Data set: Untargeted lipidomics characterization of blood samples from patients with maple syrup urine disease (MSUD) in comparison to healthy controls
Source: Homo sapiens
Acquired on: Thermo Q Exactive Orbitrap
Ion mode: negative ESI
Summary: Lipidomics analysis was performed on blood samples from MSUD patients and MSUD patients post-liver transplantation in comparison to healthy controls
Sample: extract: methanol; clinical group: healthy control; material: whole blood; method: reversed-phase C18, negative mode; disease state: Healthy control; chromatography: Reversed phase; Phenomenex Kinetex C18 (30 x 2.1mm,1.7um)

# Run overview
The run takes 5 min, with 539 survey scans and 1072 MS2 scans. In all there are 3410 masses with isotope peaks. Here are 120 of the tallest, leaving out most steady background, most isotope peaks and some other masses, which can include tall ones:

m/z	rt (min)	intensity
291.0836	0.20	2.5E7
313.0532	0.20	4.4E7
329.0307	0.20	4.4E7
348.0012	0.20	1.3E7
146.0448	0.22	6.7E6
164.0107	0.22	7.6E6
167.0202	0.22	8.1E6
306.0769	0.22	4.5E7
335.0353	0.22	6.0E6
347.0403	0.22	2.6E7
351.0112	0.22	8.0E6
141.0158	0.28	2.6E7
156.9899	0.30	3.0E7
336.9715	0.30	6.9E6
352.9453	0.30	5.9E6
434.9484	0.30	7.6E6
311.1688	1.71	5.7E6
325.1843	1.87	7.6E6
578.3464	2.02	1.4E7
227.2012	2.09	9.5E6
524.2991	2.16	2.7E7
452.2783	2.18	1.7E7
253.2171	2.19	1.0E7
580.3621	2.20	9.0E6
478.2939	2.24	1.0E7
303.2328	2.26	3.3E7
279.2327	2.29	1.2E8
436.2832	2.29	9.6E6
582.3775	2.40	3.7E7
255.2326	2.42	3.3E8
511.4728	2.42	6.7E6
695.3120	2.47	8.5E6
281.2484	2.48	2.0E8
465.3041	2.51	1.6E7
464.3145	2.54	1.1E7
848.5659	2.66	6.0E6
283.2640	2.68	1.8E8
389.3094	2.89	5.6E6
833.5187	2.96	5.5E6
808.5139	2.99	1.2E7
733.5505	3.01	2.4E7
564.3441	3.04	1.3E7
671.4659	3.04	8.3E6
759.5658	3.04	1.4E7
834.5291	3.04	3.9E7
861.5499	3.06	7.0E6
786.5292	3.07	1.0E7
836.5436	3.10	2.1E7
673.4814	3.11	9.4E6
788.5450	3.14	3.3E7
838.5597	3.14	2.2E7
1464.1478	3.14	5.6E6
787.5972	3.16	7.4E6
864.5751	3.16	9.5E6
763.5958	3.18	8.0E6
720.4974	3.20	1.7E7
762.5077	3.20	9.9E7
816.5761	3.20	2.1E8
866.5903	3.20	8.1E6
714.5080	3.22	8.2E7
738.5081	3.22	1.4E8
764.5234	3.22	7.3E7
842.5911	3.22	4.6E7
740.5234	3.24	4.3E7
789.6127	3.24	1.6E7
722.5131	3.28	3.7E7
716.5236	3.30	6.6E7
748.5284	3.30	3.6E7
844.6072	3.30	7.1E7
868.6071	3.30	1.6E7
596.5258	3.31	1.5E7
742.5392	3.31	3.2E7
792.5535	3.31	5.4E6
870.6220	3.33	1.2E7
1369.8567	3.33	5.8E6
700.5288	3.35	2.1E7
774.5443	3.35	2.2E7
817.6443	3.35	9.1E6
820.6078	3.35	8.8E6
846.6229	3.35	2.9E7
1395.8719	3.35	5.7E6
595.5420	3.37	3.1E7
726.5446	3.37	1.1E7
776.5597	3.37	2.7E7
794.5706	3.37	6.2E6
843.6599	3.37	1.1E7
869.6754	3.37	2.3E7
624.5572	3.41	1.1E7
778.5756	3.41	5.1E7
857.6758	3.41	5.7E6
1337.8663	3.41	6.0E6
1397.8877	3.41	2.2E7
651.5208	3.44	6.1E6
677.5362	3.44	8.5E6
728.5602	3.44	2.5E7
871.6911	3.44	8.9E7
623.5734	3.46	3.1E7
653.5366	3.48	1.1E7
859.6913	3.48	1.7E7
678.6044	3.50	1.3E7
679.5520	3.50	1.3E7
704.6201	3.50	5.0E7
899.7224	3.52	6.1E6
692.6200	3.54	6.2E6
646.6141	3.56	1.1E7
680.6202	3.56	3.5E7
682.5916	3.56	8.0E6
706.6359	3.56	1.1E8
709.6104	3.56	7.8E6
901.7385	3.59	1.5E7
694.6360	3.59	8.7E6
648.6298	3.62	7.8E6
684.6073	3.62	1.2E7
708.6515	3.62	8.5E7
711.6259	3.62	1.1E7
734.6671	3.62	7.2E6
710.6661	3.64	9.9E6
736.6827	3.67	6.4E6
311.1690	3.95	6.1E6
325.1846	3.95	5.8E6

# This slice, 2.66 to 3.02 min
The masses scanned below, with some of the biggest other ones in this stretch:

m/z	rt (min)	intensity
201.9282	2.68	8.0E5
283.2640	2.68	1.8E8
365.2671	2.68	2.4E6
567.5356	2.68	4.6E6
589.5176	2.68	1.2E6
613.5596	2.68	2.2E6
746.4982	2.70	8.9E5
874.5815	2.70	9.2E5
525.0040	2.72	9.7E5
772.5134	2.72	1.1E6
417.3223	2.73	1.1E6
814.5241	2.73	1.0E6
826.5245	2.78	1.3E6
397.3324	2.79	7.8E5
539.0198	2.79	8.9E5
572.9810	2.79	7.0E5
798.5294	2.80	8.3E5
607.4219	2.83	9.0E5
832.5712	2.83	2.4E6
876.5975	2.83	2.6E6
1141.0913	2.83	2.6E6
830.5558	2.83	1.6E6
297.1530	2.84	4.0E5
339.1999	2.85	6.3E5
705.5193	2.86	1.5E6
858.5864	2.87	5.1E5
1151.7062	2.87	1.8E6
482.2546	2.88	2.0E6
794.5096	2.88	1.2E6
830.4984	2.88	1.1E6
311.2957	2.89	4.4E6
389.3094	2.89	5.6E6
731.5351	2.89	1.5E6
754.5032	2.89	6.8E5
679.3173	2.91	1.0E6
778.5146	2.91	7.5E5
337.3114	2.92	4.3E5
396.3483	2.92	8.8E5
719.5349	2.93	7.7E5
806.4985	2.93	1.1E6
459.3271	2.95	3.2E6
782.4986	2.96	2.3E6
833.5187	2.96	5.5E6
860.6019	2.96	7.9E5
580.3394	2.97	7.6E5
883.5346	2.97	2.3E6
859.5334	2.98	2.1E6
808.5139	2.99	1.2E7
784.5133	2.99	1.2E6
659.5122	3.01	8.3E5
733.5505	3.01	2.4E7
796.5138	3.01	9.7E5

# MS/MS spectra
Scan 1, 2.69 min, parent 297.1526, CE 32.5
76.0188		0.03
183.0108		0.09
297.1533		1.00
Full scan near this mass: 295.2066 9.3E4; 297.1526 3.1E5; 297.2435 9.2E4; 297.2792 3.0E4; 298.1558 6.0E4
Likely formula C16H26O3S ([M-H]-, ion C16H25O3S-). This scan alone may not settle the call.
Candidates for C16H26O3S [M-H]-, with the chance of each: 4-decan-3-ylbenzenesulfonic acid, CCCCCCCC(CC)c1ccc(S(=O)(=O)O)cc1: 7% | 4-decan-2-ylbenzenesulfonic acid, CCCCCCCCC(C)c1ccc(S(=O)(=O)O)cc1: 3% | none of these: 90%

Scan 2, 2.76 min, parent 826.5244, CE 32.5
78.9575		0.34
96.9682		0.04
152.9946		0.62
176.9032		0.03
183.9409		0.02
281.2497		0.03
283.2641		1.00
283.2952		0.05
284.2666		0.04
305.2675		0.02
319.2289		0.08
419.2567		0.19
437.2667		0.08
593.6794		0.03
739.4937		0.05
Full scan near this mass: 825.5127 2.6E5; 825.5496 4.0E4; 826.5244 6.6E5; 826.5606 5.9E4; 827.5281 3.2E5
Peaks explained: 437.2667 C21H42O7P-, 419.2567 C21H40O6P-, 283.2641 C18H35O2-, 152.9946 C3H6O5P-. [M-H]- of PS 38:4;O, C44H78NO11P.

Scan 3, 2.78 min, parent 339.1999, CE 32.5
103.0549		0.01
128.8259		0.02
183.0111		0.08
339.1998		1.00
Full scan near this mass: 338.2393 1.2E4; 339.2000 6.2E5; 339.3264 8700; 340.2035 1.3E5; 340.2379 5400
Peaks explained: 183.0111 C8H7O3S-, 103.0549 C8H7-. Ion formula probably C19H31O3S-.
Candidates for C19H32O3S [M-H]-, with the chance of each: 4-tridecan-3-ylbenzenesulfonic acid, CCCCCCCCCCC(CC)c1ccc(S(=O)(=O)O)cc1: 11% | none of these: 89%

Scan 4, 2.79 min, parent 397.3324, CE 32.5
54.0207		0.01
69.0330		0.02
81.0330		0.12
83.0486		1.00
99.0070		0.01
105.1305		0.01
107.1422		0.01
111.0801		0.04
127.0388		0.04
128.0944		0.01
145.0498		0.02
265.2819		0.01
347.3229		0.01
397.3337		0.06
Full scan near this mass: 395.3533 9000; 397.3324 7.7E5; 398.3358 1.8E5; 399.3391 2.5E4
Likely formula C24H46O4 ([M-H]-, ion C24H45O4-). Much of the strong signal is not assigned to this ion.

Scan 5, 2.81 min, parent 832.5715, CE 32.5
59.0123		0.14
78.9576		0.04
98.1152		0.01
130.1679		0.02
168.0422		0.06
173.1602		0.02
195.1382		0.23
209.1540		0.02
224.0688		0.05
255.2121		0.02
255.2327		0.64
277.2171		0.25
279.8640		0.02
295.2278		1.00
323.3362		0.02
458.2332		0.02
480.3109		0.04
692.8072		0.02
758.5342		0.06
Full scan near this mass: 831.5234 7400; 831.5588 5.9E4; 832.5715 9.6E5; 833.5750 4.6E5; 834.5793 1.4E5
Assigned ions: 295.2278 C18H31O3-, 255.2327 C16H31O2-. A weak lead: PC 34:2;O, C42H80NO9P, [M+CH3COO]-.

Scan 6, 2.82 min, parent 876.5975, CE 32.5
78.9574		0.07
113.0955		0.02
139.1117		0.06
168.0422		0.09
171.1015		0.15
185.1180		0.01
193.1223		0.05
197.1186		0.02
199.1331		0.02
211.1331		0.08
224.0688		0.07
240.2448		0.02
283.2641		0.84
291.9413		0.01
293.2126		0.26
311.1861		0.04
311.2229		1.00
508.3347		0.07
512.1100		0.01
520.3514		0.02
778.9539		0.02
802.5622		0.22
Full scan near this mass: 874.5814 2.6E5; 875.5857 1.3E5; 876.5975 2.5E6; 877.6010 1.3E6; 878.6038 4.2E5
Likely formula C44H84NO10P ([M+CH3COO]-, ion C46H87NO12P-).

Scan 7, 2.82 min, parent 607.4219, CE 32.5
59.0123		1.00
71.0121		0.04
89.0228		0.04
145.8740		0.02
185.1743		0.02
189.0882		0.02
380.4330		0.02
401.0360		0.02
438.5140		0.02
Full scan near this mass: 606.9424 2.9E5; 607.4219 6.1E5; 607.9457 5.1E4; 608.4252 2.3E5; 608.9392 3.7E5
Ion formula probably C35H59O8-. This scan alone may not settle the call. Much of the strong signal is not assigned to this ion.

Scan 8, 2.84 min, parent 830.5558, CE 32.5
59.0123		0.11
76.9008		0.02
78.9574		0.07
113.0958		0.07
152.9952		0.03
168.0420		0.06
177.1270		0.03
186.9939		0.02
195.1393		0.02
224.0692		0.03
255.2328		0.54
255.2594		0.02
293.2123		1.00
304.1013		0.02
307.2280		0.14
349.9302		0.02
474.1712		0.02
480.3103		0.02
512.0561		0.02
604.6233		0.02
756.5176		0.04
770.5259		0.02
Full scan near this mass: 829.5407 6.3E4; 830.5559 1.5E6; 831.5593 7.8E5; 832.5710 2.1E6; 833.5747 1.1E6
Fragment formulas: 756.5176 C41H75NO9P-, 307.2280 C19H31O3-, 293.2123 C18H29O3-, 255.2328 C16H31O2-, 168.0420 C4H11NO4P-. Ion formula probably C44H81NO11P-.

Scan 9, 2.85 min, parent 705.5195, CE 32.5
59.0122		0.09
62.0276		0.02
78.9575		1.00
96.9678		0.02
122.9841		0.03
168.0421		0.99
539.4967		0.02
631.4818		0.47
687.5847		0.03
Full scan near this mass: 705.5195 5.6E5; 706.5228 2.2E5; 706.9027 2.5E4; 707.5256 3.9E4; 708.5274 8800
Assigned product ions: 631.4818 C34H68N2O6P-, 168.0421 C4H11NO4P-. Ion formula C37H74N2O8P-; adduct and structure open. Likely class: Sphingolipids.

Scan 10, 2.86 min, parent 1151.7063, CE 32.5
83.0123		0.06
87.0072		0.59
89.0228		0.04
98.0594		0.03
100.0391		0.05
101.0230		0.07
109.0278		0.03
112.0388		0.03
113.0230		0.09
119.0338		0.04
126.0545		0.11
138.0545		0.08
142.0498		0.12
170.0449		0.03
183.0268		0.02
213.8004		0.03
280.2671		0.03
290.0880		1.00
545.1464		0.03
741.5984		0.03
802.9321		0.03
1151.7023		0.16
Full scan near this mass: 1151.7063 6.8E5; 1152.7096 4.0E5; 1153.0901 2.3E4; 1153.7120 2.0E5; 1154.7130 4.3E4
Assigned ions: 290.0880 C11H16NO8-, 142.0498 C6H8NO3-. Likely formula C57H104N2O21 ([M-H]-, ion C57H103N2O21-).

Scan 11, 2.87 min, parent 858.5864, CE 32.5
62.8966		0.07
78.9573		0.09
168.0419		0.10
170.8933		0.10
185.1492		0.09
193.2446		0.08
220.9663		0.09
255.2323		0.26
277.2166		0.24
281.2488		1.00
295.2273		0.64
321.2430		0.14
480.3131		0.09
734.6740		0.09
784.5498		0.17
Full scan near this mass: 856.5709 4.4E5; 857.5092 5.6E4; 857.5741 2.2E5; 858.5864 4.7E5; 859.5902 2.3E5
Assigned ions: 295.2273 C18H31O3-, 281.2488 C18H33O2-, 255.2323 C16H31O2-. Likely formula C44H82NO9P ([M+CH3COO]-, ion C46H85NO11P-).

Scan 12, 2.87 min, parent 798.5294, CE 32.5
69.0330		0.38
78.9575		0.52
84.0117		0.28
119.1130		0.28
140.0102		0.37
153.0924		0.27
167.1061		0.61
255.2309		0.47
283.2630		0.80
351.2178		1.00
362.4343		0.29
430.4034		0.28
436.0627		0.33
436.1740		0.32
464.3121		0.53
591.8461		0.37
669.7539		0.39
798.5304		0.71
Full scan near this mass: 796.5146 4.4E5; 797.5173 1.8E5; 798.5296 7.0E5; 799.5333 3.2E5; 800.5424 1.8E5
Fragments: 464.3121 C23H47NO6P-, 436.1740 C18H31NO9P-, 430.4034 C29H52NO-, 351.2178 C20H31O5-, 283.2630 C18H35O2-, 153.0924 C9H13O2-. Ion formula probably C43H77NO10P-.

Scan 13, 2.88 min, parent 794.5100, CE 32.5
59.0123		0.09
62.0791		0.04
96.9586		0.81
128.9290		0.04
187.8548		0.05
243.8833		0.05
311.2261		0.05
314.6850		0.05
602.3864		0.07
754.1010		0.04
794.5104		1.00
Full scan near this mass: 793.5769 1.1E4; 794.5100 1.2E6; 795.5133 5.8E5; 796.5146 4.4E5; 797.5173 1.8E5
Ion formula probably C40H76NO12S-.

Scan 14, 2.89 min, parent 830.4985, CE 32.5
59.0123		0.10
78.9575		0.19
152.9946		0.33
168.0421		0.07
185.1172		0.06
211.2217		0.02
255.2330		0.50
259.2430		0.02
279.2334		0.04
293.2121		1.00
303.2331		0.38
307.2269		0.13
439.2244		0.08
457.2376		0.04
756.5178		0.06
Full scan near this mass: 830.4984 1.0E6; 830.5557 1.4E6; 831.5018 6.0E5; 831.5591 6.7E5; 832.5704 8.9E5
Assigned product ions: 439.2244 C23H36O6P-, 307.2269 C19H31O3-, 303.2331 C20H31O2-, 293.2121 C18H29O3-, 255.2330 C16H31O2-, 152.9946 C3H6O5P-. Likely formula C46H74NO10P ([M-H]-, ion C46H73NO10P-).

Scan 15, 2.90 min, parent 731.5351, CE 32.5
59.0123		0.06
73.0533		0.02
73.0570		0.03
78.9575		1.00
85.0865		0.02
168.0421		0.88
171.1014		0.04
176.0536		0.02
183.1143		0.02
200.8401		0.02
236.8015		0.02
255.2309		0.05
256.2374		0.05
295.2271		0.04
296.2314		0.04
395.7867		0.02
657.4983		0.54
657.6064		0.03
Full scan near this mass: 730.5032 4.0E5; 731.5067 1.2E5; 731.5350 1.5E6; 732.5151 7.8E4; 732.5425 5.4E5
Assigned product ions: 171.1014 C9H15O3-, 168.0421 C4H11NO4P-. Ion formula C39H76N2O8P-; adduct and structure open.

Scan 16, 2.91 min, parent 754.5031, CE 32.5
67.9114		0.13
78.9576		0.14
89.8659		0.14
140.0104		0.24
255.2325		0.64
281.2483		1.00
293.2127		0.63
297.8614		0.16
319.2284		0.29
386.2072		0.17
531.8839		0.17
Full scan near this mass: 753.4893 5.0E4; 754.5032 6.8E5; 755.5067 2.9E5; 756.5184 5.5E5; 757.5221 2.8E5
Fragments: 281.2483 C18H33O2-, 255.2325 C16H31O2-. Likely formula C41H74NO9P ([M-H]-, ion C41H73NO9P-).

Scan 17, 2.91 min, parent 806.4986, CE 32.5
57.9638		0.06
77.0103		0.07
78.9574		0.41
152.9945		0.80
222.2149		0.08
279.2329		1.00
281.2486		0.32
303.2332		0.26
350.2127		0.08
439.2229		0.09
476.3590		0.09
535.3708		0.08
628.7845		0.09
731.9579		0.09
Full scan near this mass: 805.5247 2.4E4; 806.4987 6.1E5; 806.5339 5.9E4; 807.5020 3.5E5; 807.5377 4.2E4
Assigned product ions: 476.3590 C25H50NO7-, 281.2486 C18H33O2-, 279.2329 C18H31O2-, 152.9945 C3H6O5P-. Likely formula C44H74NO10P ([M-H]-, ion C44H73NO10P-).

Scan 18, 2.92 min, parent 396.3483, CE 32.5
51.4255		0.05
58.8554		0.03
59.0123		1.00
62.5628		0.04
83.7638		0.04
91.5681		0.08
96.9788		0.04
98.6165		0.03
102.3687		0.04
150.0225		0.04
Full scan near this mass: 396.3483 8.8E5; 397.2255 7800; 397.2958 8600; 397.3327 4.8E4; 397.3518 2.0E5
Ion formula probably C24H46NO3-. Much of the strong signal is not assigned to this ion.

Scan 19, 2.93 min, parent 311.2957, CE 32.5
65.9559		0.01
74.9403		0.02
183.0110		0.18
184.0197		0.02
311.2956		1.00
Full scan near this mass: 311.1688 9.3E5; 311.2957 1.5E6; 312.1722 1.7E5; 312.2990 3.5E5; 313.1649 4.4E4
Ion formula C20H39O2-; adduct and structure open.

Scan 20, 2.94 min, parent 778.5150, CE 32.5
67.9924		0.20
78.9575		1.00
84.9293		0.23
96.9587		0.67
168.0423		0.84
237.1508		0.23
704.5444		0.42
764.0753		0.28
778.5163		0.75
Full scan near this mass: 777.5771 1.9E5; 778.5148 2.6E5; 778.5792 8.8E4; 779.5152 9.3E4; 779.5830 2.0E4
Ion formula probably C40H76NO11S-. This scan alone may not settle the call.

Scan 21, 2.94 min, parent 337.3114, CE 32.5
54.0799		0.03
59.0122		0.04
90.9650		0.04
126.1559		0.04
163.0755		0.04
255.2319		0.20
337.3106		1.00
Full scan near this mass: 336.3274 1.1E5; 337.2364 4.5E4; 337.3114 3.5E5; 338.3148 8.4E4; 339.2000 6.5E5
Ion formula C22H41O2-; adduct and structure open.

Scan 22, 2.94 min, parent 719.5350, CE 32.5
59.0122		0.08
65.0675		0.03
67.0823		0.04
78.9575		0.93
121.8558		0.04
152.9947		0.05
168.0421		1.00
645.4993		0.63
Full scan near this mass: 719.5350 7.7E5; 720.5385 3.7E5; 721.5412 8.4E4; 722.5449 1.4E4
Probably SM 31:1;O2, C36H73N2O6P, as [M+CH3COO]-.

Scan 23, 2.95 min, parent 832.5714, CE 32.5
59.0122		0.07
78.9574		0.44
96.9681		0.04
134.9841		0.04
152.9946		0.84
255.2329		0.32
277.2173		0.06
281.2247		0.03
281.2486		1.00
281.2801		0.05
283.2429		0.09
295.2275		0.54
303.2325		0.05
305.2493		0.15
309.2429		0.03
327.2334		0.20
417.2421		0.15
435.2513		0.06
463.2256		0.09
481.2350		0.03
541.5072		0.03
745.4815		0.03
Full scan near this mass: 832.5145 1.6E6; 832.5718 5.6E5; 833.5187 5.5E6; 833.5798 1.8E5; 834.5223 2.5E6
Assigned ions: 295.2275 C18H31O3-, 281.2486 C18H33O2-, 255.2329 C16H31O2-, 152.9946 C3H6O5P-. Likely formula C42H80NO9P ([M+CH3COO]-, ion C44H83NO11P-). The spectrum may be mixed.

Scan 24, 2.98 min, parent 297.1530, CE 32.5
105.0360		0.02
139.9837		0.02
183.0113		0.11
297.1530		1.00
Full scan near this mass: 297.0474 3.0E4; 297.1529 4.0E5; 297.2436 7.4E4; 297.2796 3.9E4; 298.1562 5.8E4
Likely formula C16H26O3S ([M-H]-, ion C16H25O3S-).
Candidates for C16H26O3S [M-H]-, with the chance of each: 4-decan-3-ylbenzenesulfonic acid, CCCCCCCC(CC)c1ccc(S(=O)(=O)O)cc1: 11% | none of these: 89%

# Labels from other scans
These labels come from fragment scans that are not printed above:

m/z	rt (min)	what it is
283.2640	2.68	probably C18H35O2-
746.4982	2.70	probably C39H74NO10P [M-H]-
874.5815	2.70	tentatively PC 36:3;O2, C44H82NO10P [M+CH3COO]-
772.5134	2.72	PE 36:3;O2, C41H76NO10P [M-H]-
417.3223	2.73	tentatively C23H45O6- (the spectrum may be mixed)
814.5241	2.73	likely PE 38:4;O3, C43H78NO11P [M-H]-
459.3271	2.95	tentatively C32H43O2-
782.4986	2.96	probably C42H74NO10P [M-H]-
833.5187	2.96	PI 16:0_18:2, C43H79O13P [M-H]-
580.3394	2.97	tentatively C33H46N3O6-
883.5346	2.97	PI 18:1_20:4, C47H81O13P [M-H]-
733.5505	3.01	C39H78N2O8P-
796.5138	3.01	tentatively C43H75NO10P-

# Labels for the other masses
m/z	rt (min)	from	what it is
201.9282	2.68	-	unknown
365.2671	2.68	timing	probably [M-H+CH3COONa]- of the molecule that gives 283.2640 (C18H36O2)
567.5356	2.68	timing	probably [2M-H]- of the molecule that gives 283.2640 (C18H36O2)
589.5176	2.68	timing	probably [2M+Na-2H]- of the molecule that gives 283.2640 (C18H36O2)
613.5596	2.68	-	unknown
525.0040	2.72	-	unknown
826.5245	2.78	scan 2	PS 38:4;O, C44H78NO11P [M-H]-
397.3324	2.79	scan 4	probably C24H46O4 [M-H]- (the spectrum may be mixed)
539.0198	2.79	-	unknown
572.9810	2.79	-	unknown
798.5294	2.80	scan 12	tentatively C43H77NO10P-
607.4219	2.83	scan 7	tentatively C35H59O8- (the spectrum may be mixed)
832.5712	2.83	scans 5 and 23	tentatively PC 34:2;O, C42H80NO9P [M+CH3COO]-
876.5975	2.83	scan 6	probably C44H84NO10P [M+CH3COO]-
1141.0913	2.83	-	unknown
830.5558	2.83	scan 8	tentatively C44H81NO11P-
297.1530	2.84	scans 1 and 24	probably C16H26O3S [M-H]-
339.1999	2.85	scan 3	tentatively C19H31O3S-
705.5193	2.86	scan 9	C37H74N2O8P-
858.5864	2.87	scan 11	probably C44H82NO9P [M+CH3COO]-
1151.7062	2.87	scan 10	probably C57H104N2O21 [M-H]-
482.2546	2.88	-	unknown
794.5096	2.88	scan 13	tentatively C40H76NO12S-
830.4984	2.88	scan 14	probably C46H74NO10P [M-H]-
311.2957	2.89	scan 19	probably C20H39O2-
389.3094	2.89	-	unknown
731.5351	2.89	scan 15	probably C39H76N2O8P-
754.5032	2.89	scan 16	probably C41H74NO9P [M-H]-
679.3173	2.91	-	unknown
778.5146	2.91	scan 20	tentatively C40H76NO11S-
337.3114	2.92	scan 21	C22H41O2-
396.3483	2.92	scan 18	tentatively C24H46NO3- (the spectrum may be mixed)
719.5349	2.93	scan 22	likely SM 31:1;O2, C36H73N2O6P [M+CH3COO]-
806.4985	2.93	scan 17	probably C44H74NO10P [M-H]-
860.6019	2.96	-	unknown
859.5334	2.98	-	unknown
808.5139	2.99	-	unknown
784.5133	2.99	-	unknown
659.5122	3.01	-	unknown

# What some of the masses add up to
- At 2.68 min, 4 masses probably come from one molecule, C18H36O2: 283.2640 [M-H]-, 365.2671 [M-H+CH3COONa]-, 567.5356 [2M-H]- and 589.5176 [2M+Na-2H]-.